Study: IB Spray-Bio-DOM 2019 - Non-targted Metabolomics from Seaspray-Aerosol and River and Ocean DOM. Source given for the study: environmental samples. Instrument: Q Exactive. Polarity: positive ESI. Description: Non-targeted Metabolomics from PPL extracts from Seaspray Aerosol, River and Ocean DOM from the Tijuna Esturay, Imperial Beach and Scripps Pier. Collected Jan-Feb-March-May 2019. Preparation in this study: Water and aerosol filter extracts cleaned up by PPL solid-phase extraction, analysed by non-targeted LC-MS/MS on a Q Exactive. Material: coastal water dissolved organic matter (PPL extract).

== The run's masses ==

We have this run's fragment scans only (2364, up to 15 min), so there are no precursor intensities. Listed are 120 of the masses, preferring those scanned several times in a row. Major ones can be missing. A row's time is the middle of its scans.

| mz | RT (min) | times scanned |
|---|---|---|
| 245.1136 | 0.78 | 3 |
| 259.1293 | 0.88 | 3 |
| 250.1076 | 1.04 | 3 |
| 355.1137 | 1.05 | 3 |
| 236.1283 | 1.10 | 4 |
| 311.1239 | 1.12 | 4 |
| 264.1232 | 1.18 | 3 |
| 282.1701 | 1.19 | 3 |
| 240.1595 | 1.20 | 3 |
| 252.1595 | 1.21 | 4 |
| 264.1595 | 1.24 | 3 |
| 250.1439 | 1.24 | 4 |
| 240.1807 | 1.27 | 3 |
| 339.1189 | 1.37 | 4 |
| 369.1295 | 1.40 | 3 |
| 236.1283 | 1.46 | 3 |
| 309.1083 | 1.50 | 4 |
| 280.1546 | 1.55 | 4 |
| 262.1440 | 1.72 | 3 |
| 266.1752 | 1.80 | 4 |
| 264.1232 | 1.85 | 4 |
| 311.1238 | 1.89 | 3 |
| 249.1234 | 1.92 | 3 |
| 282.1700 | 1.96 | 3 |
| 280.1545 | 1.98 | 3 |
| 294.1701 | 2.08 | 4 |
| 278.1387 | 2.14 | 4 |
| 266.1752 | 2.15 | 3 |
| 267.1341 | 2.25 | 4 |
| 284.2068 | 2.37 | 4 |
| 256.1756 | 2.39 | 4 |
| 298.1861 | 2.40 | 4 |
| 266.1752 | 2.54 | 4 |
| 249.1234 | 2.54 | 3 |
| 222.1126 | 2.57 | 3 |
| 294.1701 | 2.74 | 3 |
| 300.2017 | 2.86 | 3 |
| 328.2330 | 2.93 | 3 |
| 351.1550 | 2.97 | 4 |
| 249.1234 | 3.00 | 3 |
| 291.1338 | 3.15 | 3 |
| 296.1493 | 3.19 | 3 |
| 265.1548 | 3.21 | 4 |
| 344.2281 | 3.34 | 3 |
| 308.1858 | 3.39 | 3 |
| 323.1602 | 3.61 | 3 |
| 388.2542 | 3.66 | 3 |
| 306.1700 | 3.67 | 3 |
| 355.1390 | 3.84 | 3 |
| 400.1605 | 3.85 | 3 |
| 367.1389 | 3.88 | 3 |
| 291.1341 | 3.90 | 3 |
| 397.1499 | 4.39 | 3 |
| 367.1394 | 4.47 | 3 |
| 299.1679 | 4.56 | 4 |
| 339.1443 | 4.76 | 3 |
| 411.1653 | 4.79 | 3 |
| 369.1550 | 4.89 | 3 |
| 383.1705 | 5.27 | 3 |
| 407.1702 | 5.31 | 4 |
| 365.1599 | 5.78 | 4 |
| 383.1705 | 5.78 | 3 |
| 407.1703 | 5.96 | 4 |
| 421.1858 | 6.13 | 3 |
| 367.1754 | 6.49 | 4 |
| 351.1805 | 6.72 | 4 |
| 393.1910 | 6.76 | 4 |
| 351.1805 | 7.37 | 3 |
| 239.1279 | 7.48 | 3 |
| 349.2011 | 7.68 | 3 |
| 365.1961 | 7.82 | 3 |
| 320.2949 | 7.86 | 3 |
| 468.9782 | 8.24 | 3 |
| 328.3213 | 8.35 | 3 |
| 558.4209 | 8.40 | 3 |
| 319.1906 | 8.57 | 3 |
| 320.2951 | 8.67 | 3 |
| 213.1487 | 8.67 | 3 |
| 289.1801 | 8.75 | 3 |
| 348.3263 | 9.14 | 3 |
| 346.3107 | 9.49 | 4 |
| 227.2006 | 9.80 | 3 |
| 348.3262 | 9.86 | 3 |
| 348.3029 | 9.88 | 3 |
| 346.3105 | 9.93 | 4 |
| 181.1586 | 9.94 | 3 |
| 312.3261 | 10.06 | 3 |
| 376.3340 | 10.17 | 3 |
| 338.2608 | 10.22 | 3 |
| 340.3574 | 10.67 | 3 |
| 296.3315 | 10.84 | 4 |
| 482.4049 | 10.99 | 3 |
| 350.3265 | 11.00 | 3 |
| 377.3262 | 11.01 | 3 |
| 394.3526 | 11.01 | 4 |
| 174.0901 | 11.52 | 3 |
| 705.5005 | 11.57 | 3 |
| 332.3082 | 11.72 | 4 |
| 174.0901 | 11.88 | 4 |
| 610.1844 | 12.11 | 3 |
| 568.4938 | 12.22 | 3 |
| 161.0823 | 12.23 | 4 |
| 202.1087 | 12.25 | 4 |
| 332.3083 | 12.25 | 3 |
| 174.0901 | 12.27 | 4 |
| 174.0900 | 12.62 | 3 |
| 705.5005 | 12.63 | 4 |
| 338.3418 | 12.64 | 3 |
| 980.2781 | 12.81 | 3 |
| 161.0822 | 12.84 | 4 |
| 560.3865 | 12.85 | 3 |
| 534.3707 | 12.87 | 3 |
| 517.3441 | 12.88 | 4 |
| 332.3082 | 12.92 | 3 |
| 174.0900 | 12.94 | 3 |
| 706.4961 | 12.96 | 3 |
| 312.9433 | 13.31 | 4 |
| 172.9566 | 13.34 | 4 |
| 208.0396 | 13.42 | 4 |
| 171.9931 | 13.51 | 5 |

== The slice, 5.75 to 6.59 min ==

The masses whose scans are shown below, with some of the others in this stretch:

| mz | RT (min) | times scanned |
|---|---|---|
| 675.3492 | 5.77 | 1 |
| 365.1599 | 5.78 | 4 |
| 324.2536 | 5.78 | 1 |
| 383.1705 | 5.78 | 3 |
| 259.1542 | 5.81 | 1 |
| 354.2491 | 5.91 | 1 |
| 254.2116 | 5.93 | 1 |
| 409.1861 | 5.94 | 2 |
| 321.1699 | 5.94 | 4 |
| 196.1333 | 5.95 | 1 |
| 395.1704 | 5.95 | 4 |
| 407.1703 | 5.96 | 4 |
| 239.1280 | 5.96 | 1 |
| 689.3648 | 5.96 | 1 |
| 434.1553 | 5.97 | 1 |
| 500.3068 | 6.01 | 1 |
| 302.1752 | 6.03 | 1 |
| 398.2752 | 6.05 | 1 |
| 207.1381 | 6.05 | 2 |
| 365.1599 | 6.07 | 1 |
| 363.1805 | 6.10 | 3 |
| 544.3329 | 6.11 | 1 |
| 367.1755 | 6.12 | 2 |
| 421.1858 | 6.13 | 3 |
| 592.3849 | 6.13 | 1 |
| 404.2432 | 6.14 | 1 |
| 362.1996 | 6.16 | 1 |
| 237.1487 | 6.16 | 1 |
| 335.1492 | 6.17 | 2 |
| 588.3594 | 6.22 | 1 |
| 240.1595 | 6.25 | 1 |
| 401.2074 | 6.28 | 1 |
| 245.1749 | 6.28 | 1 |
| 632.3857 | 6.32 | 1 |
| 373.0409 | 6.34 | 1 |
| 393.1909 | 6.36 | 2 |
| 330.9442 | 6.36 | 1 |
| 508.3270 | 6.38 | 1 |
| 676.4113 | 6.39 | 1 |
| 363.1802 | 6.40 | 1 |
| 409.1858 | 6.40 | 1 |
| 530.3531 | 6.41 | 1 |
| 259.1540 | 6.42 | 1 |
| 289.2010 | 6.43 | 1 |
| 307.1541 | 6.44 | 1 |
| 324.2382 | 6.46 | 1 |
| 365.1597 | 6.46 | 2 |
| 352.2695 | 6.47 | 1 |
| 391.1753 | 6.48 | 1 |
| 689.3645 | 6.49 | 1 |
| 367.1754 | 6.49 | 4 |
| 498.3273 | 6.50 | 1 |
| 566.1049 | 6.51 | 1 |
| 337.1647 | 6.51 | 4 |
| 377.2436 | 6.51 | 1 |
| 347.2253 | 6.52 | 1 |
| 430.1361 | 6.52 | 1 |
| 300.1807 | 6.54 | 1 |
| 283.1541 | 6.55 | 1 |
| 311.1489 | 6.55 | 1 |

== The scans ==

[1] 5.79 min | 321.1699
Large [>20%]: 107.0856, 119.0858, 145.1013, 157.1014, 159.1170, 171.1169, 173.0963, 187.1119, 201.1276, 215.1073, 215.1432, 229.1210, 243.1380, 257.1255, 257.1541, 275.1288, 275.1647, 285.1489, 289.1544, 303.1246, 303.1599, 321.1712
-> C18H25O5+; most likely C18H24O5 as [M+H]+. No structure assigned.
Assigned peaks:
  321.1712 C18H25O5+ (precursor)
  303.1599 C18H23O4+ loss of H2O
  285.1489 C18H21O3+ loss of 2 H2O
  275.1647 C17H23O3+ loss of CH2O2
  275.1288 C16H19O4+ loss of C2H6O
  257.1541 C17H21O2+ loss of CH2O2 + H2O
  243.1380 C16H19O2+ loss of C2H6O3
  215.1432 C15H19O+
  215.1073 C14H15O2+
  201.1276 C14H17O+
  187.1119 C13H15O+
  173.0963 C12H13O+
  171.1169 C13H15+
  159.1170 C12H15+
  157.1014 C12H13+
  145.1013 C11H13+
  119.0858 C9H11+
  107.0856 C8H11+

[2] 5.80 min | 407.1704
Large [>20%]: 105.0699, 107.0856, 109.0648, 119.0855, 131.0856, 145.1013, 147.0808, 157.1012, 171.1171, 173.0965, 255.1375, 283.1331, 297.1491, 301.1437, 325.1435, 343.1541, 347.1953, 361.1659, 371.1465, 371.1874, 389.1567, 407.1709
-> C21H27O8+; most likely C21H26O8 as [M+H]+. No structure assigned.
Assigned peaks:
  407.1709 C21H27O8+ (precursor)
  361.1659 C20H25O6+ loss of CH2O2
  343.1541 C20H23O5+ loss of CH2O2 + H2O
  325.1435 C20H21O4+
  301.1437 C18H21O4+
  297.1491 C19H21O3+
  283.1331 C18H19O3+
  255.1375 C17H19O2+
  173.0965 C12H13O+
  171.1171 C13H15+
  157.1012 C12H13+
  147.0808 C10H11O+
  145.1013 C11H13+
  131.0856 C10H11+
  119.0855 C9H11+
  109.0648 C7H9O+
  107.0856 C8H11+
  105.0699 C8H9+

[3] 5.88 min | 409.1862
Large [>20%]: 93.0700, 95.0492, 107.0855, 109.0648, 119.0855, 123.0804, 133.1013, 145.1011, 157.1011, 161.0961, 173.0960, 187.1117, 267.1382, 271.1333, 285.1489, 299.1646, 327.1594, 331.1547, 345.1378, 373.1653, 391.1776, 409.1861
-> C21H29O8+; most likely C21H28O8 as [M+H]+. No structure assigned.
Assigned peaks:
  409.1861 C21H29O8+ (precursor)
  373.1653 C21H25O6+ loss of 2 H2O
  331.1547 C19H23O5+ loss of C2H6O3
  327.1594 C20H23O4+
  299.1646 C19H23O3+
  285.1489 C18H21O3+
  271.1333 C17H19O3+
  267.1382 C18H19O2+
  187.1117 C13H15O+
  173.0960 C12H13O+
  161.0961 C11H13O+
  157.1011 C12H13+
  145.1011 C11H13+
  133.1013 C10H13+
  123.0804 C8H11O+
  119.0855 C9H11+
  109.0648 C7H9O+
  107.0855 C8H11+
  95.0492 C6H7O+
  93.0700 C7H9+

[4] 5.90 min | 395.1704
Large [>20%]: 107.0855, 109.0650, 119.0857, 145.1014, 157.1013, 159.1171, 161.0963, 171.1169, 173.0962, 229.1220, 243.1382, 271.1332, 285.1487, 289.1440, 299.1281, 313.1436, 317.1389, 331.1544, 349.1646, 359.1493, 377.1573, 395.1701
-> C20H27O8+; most likely C20H26O8 as [M+H]+. No structure assigned.
Assigned peaks:
  395.1701 C20H27O8+ (precursor)
  359.1493 C20H23O6+ loss of 2 H2O
  349.1646 C19H25O6+ loss of CH2O2
  331.1544 C19H23O5+ loss of CH2O2 + H2O
  317.1389 C18H21O5+ loss of C2H6O3
  313.1436 C19H21O4+
  299.1281 C18H19O4+
  289.1440 C17H21O4+
  285.1487 C18H21O3+
  271.1332 C17H19O3+
  243.1382 C16H19O2+
  229.1220 C15H17O2+
  173.0962 C12H13O+
  171.1169 C13H15+
  161.0963 C11H13O+
  159.1171 C12H15+
  157.1013 C12H13+
  145.1014 C11H13+
  119.0857 C9H11+
  109.0650 C7H9O+
  107.0855 C8H11+

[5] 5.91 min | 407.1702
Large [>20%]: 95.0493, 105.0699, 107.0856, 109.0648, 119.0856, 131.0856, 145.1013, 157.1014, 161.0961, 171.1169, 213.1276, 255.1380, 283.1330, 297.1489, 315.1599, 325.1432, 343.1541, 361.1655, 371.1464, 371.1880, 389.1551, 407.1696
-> The ion is C21H27O8+.
Assigned peaks:
  407.1696 C21H27O8+ (precursor)
  361.1655 C20H25O6+ loss of CH2O2
  343.1541 C20H23O5+ loss of CH2O2 + H2O
  325.1432 C20H21O4+
  315.1599 C19H23O4+ loss of C2H4O4
  297.1489 C19H21O3+
  283.1330 C18H19O3+
  255.1380 C17H19O2+
  213.1276 C15H17O+
  171.1169 C13H15+
  161.0961 C11H13O+
  157.1014 C12H13+
  145.1013 C11H13+
  131.0856 C10H11+
  119.0856 C9H11+
  109.0648 C7H9O+
  107.0856 C8H11+
  105.0699 C8H9+
  95.0493 C6H7O+

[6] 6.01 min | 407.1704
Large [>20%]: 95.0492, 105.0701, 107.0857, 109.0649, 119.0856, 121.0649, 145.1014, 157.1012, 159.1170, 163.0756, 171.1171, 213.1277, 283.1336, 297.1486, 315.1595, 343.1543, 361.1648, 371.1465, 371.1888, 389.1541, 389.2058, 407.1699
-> C21H27O8+; most likely C21H26O8 as [M+H]+. No structure assigned.
Assigned peaks:
  407.1699 C21H27O8+ (precursor)
  361.1648 C20H25O6+ loss of CH2O2
  343.1543 C20H23O5+ loss of CH2O2 + H2O
  315.1595 C19H23O4+ loss of C2H4O4
  297.1486 C19H21O3+
  283.1336 C18H19O3+
  213.1277 C15H17O+
  171.1171 C13H15+
  163.0756 C10H11O2+
  159.1170 C12H15+
  157.1012 C12H13+
  145.1014 C11H13+
  121.0649 C8H9O+
  119.0856 C9H11+
  109.0649 C7H9O+
  107.0857 C8H11+
  105.0701 C8H9+
  95.0492 C6H7O+

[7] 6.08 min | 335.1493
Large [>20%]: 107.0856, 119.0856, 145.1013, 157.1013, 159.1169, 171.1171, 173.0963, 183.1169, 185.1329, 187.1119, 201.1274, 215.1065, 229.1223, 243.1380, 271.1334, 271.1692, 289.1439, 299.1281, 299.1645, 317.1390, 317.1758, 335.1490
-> C18H23O6+; most likely C18H22O6 as [M+H]+. No structure assigned.
Assigned peaks:
  335.1490 C18H23O6+ (precursor)
  317.1390 C18H21O5+ loss of H2O
  299.1281 C18H19O4+ loss of 2 H2O
  289.1439 C17H21O4+ loss of CH2O2
  271.1334 C17H19O3+ loss of CH2O2 + H2O
  243.1380 C16H19O2+ loss of C2H4O4
  229.1223 C15H17O2+
  215.1065 C14H15O2+
  201.1274 C14H17O+
  187.1119 C13H15O+
  185.1329 C14H17+
  183.1169 C14H15+
  173.0963 C12H13O+
  171.1171 C13H15+
  159.1169 C12H15+
  157.1013 C12H13+
  145.1013 C11H13+
  119.0856 C9H11+
  107.0856 C8H11+

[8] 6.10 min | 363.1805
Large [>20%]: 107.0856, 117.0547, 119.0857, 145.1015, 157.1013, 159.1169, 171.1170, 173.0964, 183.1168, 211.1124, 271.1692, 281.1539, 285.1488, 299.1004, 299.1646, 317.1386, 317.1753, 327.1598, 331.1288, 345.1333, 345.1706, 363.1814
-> C20H27O6+; most likely C20H26O6 as [M+H]+. No structure assigned.
Assigned peaks:
  363.1814 C20H27O6+ (precursor)
  345.1706 C20H25O5+ loss of H2O
  327.1598 C20H23O4+ loss of 2 H2O
  317.1753 C19H25O4+ loss of CH2O2
  317.1386 C18H21O5+ loss of C2H6O
  299.1646 C19H23O3+ loss of CH2O2 + H2O
  285.1488 C18H21O3+ loss of C2H6O3
  281.1539 C19H21O2+
  271.1692 C18H23O2+ loss of C2H4O4
  211.1124 C15H15O+
  183.1168 C14H15+
  173.0964 C12H13O+
  171.1170 C13H15+
  159.1169 C12H15+
  157.1013 C12H13+
  145.1015 C11H13+
  119.0857 C9H11+
  117.0547 C5H9O3+
  107.0856 C8H11+

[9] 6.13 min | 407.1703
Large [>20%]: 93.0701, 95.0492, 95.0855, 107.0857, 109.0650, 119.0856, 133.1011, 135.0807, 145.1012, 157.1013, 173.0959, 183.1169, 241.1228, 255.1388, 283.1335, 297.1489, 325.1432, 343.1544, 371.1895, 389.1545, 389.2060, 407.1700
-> C21H27O8+; most likely C21H26O8 as [M+H]+. No structure assigned. Likely class: Prenol lipids.
Assigned peaks:
  407.1700 C21H27O8+ (precursor)
  343.1544 C20H23O5+ loss of CH2O2 + H2O
  325.1432 C20H21O4+
  297.1489 C19H21O3+
  283.1335 C18H19O3+
  255.1388 C17H19O2+
  241.1228 C16H17O2+
  183.1169 C14H15+
  173.0959 C12H13O+
  157.1013 C12H13+
  145.1012 C11H13+
  135.0807 C9H11O+
  133.1011 C10H13+
  119.0856 C9H11+
  109.0650 C7H9O+
  107.0857 C8H11+
  95.0855 C7H11+
  95.0492 C6H7O+
  93.0701 C7H9+

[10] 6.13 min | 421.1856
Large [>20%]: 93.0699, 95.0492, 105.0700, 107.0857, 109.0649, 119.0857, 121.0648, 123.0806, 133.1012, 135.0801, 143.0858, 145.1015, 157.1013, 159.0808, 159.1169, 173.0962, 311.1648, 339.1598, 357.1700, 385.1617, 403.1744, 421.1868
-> C22H29O8+; most likely C22H28O8 as [M+H]+. No structure assigned.
Assigned peaks:
  421.1868 C22H29O8+ (precursor)
  403.1744 C22H27O7+ loss of H2O
  357.1700 C21H25O5+ loss of CH2O2 + H2O
  339.1598 C21H23O4+
  311.1648 C20H23O3+
  173.0962 C12H13O+
  159.1169 C12H15+
  159.0808 C11H11O+
  157.1013 C12H13+
  145.1015 C11H13+
  143.0858 C11H11+
  135.0801 C9H11O+
  133.1012 C10H13+
  123.0806 C8H11O+
  121.0648 C8H9O+
  119.0857 C9H11+
  109.0649 C7H9O+
  107.0857 C8H11+
  105.0700 C8H9+
  95.0492 C6H7O+
  93.0699 C7H9+

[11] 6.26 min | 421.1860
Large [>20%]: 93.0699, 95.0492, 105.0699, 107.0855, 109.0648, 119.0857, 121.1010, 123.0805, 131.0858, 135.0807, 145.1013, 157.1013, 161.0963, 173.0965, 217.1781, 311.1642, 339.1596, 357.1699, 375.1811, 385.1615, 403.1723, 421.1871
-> C22H29O8+; most likely C22H28O8 as [M+H]+. No structure assigned.
Assigned peaks:
  421.1871 C22H29O8+ (precursor)
  375.1811 C21H27O6+ loss of CH2O2
  357.1699 C21H25O5+ loss of CH2O2 + H2O
  339.1596 C21H23O4+
  311.1642 C20H23O3+
  173.0965 C12H13O+
  161.0963 C11H13O+
  157.1013 C12H13+
  145.1013 C11H13+
  135.0807 C9H11O+
  131.0858 C10H11+
  123.0805 C8H11O+
  121.1010 C9H13+
  119.0857 C9H11+
  109.0648 C7H9O+
  107.0855 C8H11+
  105.0699 C8H9+
  95.0492 C6H7O+
  93.0699 C7H9+

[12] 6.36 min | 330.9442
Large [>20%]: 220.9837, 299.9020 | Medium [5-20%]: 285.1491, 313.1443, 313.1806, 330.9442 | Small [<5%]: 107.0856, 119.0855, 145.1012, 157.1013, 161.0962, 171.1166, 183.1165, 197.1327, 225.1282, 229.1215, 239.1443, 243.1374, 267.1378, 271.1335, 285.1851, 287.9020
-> C11H13Br2N2+; most likely C11H12Br2N2 as [M+H]+. No structure assigned.
Assigned peaks:
  330.9442 C11H13Br2N2+ (precursor)
  299.9020 C10H8Br2N+ loss of CH5N
  287.9020 C9H8Br2N+ loss of C2H5N
  220.9837 C10H8BrN+•

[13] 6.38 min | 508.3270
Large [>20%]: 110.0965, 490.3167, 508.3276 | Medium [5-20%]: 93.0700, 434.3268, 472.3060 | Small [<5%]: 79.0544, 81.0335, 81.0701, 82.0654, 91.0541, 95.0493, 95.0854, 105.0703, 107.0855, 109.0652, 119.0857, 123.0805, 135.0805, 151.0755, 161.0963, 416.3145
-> The ion is C28H46NO7+.
Assigned peaks:
  508.3276 C28H46NO7+ (precursor)
  490.3167 C28H44NO6+ loss of H2O
  472.3060 C28H42NO5+ loss of 2 H2O
  434.3268 C26H44NO4+ loss of C2H2O3
  161.0963 C11H13O+
  123.0805 C8H11O+
  110.0965 C7H12N+
  109.0652 C7H9O+
  105.0703 C8H9+
  95.0493 C6H7O+
  93.0700 C7H9+
  91.0541 C7H7+
  82.0654 C5H8N+
  81.0701 C6H9+

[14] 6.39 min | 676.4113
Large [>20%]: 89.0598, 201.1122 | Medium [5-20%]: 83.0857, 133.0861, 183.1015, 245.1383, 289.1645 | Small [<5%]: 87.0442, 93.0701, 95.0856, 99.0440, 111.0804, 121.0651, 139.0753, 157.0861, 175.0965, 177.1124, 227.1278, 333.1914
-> C30H62NO15+; most likely C30H58O15 as [M+NH4]+. No structure assigned.
Chance of each structure for C30H58O15 [M+NH4]+:
  O=C(O)CCCCCCC(=O)OCCOCCOCCOCCOCCOCCOCCOCCOCCOCCOCCO (in silico), p=0.07
  O=C(CCCCCCC(=O)OCCOCCOCCOCCOCCOCCO)OCCOCCOCCOCCOCCO (in silico), p=0.04
  none of these, p=0.89
Assigned peaks:
  289.1645 C14H25O6+
  245.1383 C12H21O5+
  201.1122 C10H17O4+
  183.1015 C10H15O3+
  133.0861 C6H13O3+
  111.0804 C7H11O+
  89.0598 C4H9O2+
  83.0857 C6H11+

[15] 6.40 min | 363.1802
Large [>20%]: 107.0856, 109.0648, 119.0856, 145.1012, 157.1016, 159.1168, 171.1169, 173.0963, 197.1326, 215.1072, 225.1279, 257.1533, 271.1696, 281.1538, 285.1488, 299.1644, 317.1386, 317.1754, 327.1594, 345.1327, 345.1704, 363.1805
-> The ion is C20H27O6+.
Assigned peaks:
  363.1805 C20H27O6+ (precursor)
  345.1704 C20H25O5+ loss of H2O
  327.1594 C20H23O4+ loss of 2 H2O
  317.1754 C19H25O4+ loss of CH2O2
  317.1386 C18H21O5+ loss of C2H6O
  299.1644 C19H23O3+ loss of CH2O2 + H2O
  285.1488 C18H21O3+ loss of C2H6O3
  281.1538 C19H21O2+
  271.1696 C18H23O2+ loss of C2H4O4
  257.1533 C17H21O2+
  225.1279 C16H17O+
  215.1072 C14H15O2+
  197.1326 C15H17+
  173.0963 C12H13O+
  171.1169 C13H15+
  159.1168 C12H15+
  157.1016 C12H13+
  145.1012 C11H13+
  119.0856 C9H11+
  109.0648 C7H9O+
  107.0856 C8H11+

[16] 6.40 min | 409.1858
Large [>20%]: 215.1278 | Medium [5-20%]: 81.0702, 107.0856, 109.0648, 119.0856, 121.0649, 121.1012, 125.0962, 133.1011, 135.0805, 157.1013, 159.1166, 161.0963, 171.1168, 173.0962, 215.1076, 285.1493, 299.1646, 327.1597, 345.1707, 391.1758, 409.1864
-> C21H29O8+; most likely C21H28O8 as [M+H]+. No structure assigned.
Assigned peaks:
  409.1864 C21H29O8+ (precursor)
  391.1758 C21H27O7+ loss of H2O
  345.1707 C20H25O5+ loss of CH2O2 + H2O
  327.1597 C20H23O4+
  299.1646 C19H23O3+
  285.1493 C18H21O3+
  215.1278 C11H19O4+
  215.1076 C14H15O2+
  173.0962 C12H13O+
  171.1168 C13H15+
  161.0963 C11H13O+
  159.1166 C12H15+
  157.1013 C12H13+
  135.0805 C9H11O+
  133.1011 C10H13+
  125.0962 C8H13O+
  121.1012 C9H13+
  121.0649 C8H9O+
  119.0856 C9H11+
  109.0648 C7H9O+
  107.0856 C8H11+
  81.0702 C6H9+

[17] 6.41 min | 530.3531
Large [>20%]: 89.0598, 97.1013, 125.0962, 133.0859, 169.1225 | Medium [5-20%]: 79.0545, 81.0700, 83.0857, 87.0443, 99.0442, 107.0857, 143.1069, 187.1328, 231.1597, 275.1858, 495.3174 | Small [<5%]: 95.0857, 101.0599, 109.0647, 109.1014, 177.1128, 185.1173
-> C24H52NO11+; most likely C24H48O11 as [M+NH4]+. No structure assigned.
Assigned peaks:
  495.3174 C24H47O10+ loss of H2O + NH3
  275.1858 C14H27O5+
  231.1597 C12H23O4+
  187.1328 C10H19O3+
  177.1128 C8H17O4+
  169.1225 C10H17O2+
  143.1069 C8H15O2+
  133.0859 C6H13O3+
  125.0962 C8H13O+
  107.0857 C8H11+
  99.0442 C5H7O2+
  97.1013 C7H13+
  89.0598 C4H9O2+
  87.0443 C4H7O2+
  83.0857 C6H11+
  81.0700 C6H9+
  79.0545 C6H7+

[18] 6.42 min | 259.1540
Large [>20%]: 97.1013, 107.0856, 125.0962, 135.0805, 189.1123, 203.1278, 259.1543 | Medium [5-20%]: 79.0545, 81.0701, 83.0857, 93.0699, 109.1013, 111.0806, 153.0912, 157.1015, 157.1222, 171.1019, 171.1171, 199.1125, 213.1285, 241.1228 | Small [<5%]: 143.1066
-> The ion is C13H23O5+.
Assigned peaks:
  259.1543 C13H23O5+ (precursor)
  203.1278 C10H19O4+ loss of C3H4O
  189.1123 C9H17O4+ loss of C4H6O
  171.1019 C9H15O3+ loss of C4H8O2
  157.1222 C9H17O2+
  157.1015 C12H13+
  153.0912 C9H13O2+
  143.1066 C8H15O2+
  135.0805 C9H11O+
  125.0962 C8H13O+
  111.0806 C7H11O+
  109.1013 C8H13+
  107.0856 C8H11+
  97.1013 C7H13+
  93.0699 C7H9+
  83.0857 C6H11+
  81.0701 C6H9+
  79.0545 C6H7+

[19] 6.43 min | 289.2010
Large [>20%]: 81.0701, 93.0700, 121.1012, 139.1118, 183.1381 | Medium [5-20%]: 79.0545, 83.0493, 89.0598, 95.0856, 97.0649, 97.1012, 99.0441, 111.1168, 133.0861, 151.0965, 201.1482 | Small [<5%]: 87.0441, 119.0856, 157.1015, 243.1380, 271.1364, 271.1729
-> The ion is C15H29O5+. Likely class: Fatty Acyls.
Assigned peaks:
  201.1482 C11H21O3+ loss of C4H8O2
  183.1381 C11H19O2+
  151.0965 C6H15O4+
  139.1118 C9H15O+
  133.0861 C6H13O3+
  121.1012 C9H13+
  111.1168 C8H15+
  99.0441 C5H7O2+
  97.1012 C7H13+
  97.0649 C6H9O+
  95.0856 C7H11+
  93.0700 C7H9+
  89.0598 C4H9O2+
  83.0493 C5H7O+
  81.0701 C6H9+
  79.0545 C6H7+

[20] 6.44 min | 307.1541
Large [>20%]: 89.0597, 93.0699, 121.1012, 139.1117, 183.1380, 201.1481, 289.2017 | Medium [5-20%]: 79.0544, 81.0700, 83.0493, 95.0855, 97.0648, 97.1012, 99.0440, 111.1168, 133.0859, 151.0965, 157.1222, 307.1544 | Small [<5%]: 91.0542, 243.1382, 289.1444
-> The ion is C17H23O5+.
Assigned peaks:
  307.1544 C17H23O5+ (precursor)
  243.1382 C16H19O2+ loss of CH2O2 + H2O
  183.1380 C11H19O2+
  157.1222 C9H17O2+
  151.0965 C6H15O4+
  139.1117 C9H15O+
  121.1012 C9H13+
  111.1168 C8H15+
  99.0440 C5H7O2+
  97.1012 C7H13+
  97.0648 C6H9O+
  95.0855 C7H11+
  93.0699 C7H9+
  91.0542 C7H7+
  83.0493 C5H7O+
  81.0700 C6H9+
  79.0544 C6H7+

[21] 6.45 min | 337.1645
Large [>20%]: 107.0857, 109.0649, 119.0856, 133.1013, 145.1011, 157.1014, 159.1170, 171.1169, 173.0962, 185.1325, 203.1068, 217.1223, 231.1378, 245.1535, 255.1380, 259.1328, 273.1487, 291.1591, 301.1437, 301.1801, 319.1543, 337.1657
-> C18H25O6+; most likely C18H24O6 as [M+H]+. No structure assigned.
Assigned peaks:
  337.1657 C18H25O6+ (precursor)
  319.1543 C18H23O5+ loss of H2O
  301.1437 C18H21O4+ loss of 2 H2O
  291.1591 C17H23O4+ loss of CH2O2
  273.1487 C17H21O3+ loss of CH2O2 + H2O
  259.1328 C16H19O3+ loss of C2H6O3
  255.1380 C17H19O2+
  245.1535 C16H21O2+ loss of C2H4O4
  231.1378 C15H19O2+
  217.1223 C14H17O2+
  203.1068 C13H15O2+
  185.1325 C14H17+
  173.0962 C12H13O+
  171.1169 C13H15+
  159.1170 C12H15+
  157.1014 C12H13+
  145.1011 C11H13+
  133.1013 C10H13+
  119.0856 C9H11+
  109.0649 C7H9O+
  107.0857 C8H11+

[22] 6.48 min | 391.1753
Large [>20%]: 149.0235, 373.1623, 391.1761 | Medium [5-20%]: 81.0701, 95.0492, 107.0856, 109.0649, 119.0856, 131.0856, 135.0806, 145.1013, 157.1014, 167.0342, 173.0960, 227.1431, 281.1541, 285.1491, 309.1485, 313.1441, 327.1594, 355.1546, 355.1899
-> Comes out with scan 16, and the two masses fit one molecule, C21H28O8, as [M+H]+ there and [M+H-H2O]+ here. That would make the ion C21H27O7+.
Assigned peaks:
  391.1761 C21H27O7+ (precursor)
  355.1546 C21H23O5+ loss of 2 H2O
  327.1594 C20H23O4+ loss of CH2O2 + H2O
  313.1441 C19H21O4+ loss of C2H6O3
  309.1485 C20H21O3+
  285.1491 C18H21O3+
  281.1541 C19H21O2+
  227.1431 C16H19O+
  173.0960 C12H13O+
  167.0342 C8H7O4+
  157.1014 C12H13+
  149.0235 C8H5O3+
  145.1013 C11H13+
  135.0806 C9H11O+
  131.0856 C10H11+
  119.0856 C9H11+
  109.0649 C7H9O+
  107.0856 C8H11+
  95.0492 C6H7O+
  81.0701 C6H9+

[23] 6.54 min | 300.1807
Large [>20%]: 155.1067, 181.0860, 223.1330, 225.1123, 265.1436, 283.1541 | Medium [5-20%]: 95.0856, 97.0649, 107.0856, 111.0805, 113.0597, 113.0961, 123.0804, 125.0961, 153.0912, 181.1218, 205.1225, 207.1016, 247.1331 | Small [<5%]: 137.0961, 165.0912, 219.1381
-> C15H26NO5+; most likely C15H22O5 as [M+NH4]+. No structure assigned.
Assigned peaks:
  283.1541 C15H23O5+ loss of NH3
  265.1436 C15H21O4+ loss of H2O + NH3
  247.1331 C15H19O3+ loss of 2 H2O + NH3
  225.1123 C12H17O4+ loss of C3H9NO
  223.1330 C13H19O3+ loss of C2H7NO2
  219.1381 C14H19O2+
  207.1016 C12H15O3+
  205.1225 C13H17O2+
  181.1218 C11H17O2+
  181.0860 C10H13O3+
  165.0912 C10H13O2+
  155.1067 C9H15O2+
  153.0912 C9H13O2+
  137.0961 C9H13O+
  125.0961 C8H13O+
  123.0804 C8H11O+
  113.0961 C7H13O+
  113.0597 C6H9O2+
  111.0805 C7H11O+
  107.0856 C8H11+
  97.0649 C6H9O+
  95.0856 C7H11+

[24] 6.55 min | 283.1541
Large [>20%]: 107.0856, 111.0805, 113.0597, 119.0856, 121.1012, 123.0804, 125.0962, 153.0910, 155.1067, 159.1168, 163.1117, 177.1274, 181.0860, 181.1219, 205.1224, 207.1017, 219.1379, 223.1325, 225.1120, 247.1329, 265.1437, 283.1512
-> Appears at about the same time as scan 23, and together they fit one molecule, C15H22O5, as [M+NH4]+ there and [M+H]+ here. So this ion is probably C15H23O5+.
Assigned peaks:
  283.1512 C15H23O5+ (precursor)
  265.1437 C15H21O4+ loss of H2O
  247.1329 C15H19O3+ loss of 2 H2O
  225.1120 C12H17O4+ loss of C3H6O
  223.1325 C13H19O3+ loss of C2H4O2
  219.1379 C14H19O2+ loss of CH2O2 + H2O
  207.1017 C12H15O3+ loss of C3H8O2
  205.1224 C13H17O2+ loss of C2H6O3
  181.1219 C11H17O2+
  181.0860 C10H13O3+
  177.1274 C12H17O+
  163.1117 C11H15O+
  159.1168 C12H15+
  155.1067 C9H15O2+
  153.0910 C9H13O2+
  125.0962 C8H13O+
  123.0804 C8H11O+
  121.1012 C9H13+
  119.0856 C9H11+
  113.0597 C6H9O2+
  111.0805 C7H11O+
  107.0856 C8H11+

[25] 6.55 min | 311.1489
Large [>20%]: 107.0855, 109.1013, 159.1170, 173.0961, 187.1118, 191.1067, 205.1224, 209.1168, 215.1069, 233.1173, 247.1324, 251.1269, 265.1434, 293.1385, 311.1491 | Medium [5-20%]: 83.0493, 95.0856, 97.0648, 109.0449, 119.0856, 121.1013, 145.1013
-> C16H23O6+; most likely C16H22O6 as [M+H]+. No structure assigned.
Assigned peaks:
  311.1491 C16H23O6+ (precursor)
  293.1385 C16H21O5+ loss of H2O
  265.1434 C15H21O4+ loss of CH2O2
  247.1324 C15H19O3+ loss of CH2O2 + H2O
  233.1173 C14H17O3+ loss of C2H6O3
  215.1069 C14H15O2+
  209.1168 C12H17O3+
  205.1224 C13H17O2+
  191.1067 C12H15O2+
  187.1118 C13H15O+
  173.0961 C12H13O+
  159.1170 C12H15+
  145.1013 C11H13+
  121.1013 C9H13+
  119.0856 C9H11+
  109.1013 C8H13+
  107.0855 C8H11+
  97.0648 C6H9O+
  95.0856 C7H11+
  83.0493 C5H7O+

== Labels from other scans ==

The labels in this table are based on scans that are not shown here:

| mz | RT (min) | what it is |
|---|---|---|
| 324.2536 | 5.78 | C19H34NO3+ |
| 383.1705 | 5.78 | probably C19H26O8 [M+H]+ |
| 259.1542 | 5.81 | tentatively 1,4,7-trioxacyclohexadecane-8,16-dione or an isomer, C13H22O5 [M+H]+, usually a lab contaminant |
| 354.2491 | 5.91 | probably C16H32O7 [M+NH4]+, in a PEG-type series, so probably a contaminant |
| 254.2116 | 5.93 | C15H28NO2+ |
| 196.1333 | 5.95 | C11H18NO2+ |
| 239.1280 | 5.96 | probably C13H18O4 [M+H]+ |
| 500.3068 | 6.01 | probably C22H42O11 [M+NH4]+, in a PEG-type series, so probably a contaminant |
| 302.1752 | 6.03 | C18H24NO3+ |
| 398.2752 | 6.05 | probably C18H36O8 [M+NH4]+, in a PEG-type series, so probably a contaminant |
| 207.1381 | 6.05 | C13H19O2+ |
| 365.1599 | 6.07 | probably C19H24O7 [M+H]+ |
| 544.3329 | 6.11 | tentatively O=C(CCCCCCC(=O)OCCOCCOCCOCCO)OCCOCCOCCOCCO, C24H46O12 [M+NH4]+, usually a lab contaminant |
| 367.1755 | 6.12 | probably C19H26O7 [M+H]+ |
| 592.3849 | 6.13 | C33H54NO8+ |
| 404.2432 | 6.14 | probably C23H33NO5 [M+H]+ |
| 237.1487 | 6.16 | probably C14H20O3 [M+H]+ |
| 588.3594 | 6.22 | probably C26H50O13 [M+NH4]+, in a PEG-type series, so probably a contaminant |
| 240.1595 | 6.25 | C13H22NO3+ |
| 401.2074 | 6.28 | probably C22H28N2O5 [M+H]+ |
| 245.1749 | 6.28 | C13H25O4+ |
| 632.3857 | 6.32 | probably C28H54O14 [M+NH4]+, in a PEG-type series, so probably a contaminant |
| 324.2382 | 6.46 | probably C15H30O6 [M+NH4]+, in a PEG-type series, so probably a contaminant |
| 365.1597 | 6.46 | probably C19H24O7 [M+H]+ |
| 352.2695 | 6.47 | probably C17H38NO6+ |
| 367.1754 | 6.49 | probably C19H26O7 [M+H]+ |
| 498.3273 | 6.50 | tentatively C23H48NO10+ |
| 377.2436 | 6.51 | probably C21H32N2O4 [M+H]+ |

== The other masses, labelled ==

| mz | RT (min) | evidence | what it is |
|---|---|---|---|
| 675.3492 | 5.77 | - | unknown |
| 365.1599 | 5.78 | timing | probably [M+H-H2O]+ of the molecule that gives 383.1705 (C19H26O8) |
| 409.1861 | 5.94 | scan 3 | probably C21H28O8 [M+H]+ |
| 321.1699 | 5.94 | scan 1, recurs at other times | probably C18H24O5 [M+H]+ (perhaps background, or a peak's tail) |
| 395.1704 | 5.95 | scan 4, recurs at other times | probably C20H26O8 [M+H]+ (perhaps background, or a peak's tail) |
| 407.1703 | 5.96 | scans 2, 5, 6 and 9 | probably C21H26O8 [M+H]+ |
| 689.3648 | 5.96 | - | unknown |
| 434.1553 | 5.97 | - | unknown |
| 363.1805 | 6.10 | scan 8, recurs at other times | probably C20H26O6 [M+H]+ (perhaps background, or a peak's tail) |
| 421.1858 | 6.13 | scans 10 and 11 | probably C22H28O8 [M+H]+ |
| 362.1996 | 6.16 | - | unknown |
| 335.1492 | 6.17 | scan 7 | probably C18H22O6 [M+H]+ |
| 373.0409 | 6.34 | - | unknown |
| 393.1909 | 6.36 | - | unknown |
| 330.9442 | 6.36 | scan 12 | probably C11H12Br2N2 [M+H]+ |
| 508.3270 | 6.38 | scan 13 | C28H46NO7+ |
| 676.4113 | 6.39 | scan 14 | probably C30H58O15 [M+NH4]+, in a PEG-type series, so probably a contaminant |
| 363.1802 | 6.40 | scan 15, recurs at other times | C20H27O6+ (perhaps background, or a peak's tail) |
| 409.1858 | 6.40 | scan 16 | probably C21H28O8 [M+H]+ |
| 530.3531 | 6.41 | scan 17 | probably C24H48O11 [M+NH4]+, in a PEG-type series, so probably a contaminant |
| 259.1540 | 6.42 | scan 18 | C13H23O5+ |
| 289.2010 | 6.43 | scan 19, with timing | probably [M+H-H2O]+ of the molecule that gives 324.2382 (C15H30O6), in a PEG-type series, so probably a contaminant |
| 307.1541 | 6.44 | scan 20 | C17H23O5+ |
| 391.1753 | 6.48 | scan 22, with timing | probably [M+H-H2O]+ of the molecule that gives 409.1858 (C21H28O8) |
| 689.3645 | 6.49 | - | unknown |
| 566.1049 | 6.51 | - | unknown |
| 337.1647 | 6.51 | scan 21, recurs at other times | probably C18H24O6 [M+H]+ (perhaps background, or a peak's tail) |
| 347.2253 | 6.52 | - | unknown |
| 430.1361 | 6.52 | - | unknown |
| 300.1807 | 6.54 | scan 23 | probably C15H22O5 [M+NH4]+ |
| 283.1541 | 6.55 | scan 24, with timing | probably [M+H]+ of the molecule that gives 300.1807 (C15H22O5) |
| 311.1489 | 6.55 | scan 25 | probably C16H22O6 [M+H]+ |

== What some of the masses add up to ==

- At 5.78 min, 2 masses probably come from one molecule, C19H26O8: 383.1705 [M+H]+ and 365.1599 [M+H-H2O]+.
- At 6.40 min, 2 masses probably come from one molecule, C21H28O8: 409.1858 [M+H]+ and 391.1753 [M+H-H2O]+.
- At 6.46 min, 2 masses probably come from one molecule, C15H30O6, in a PEG-type series, so probably a contaminant: 324.2382 [M+NH4]+ and 289.2010 [M+H-H2O]+.
- At 6.54 min, 2 masses probably come from one molecule, C15H22O5: 300.1807 [M+NH4]+ and 283.1541 [M+H]+.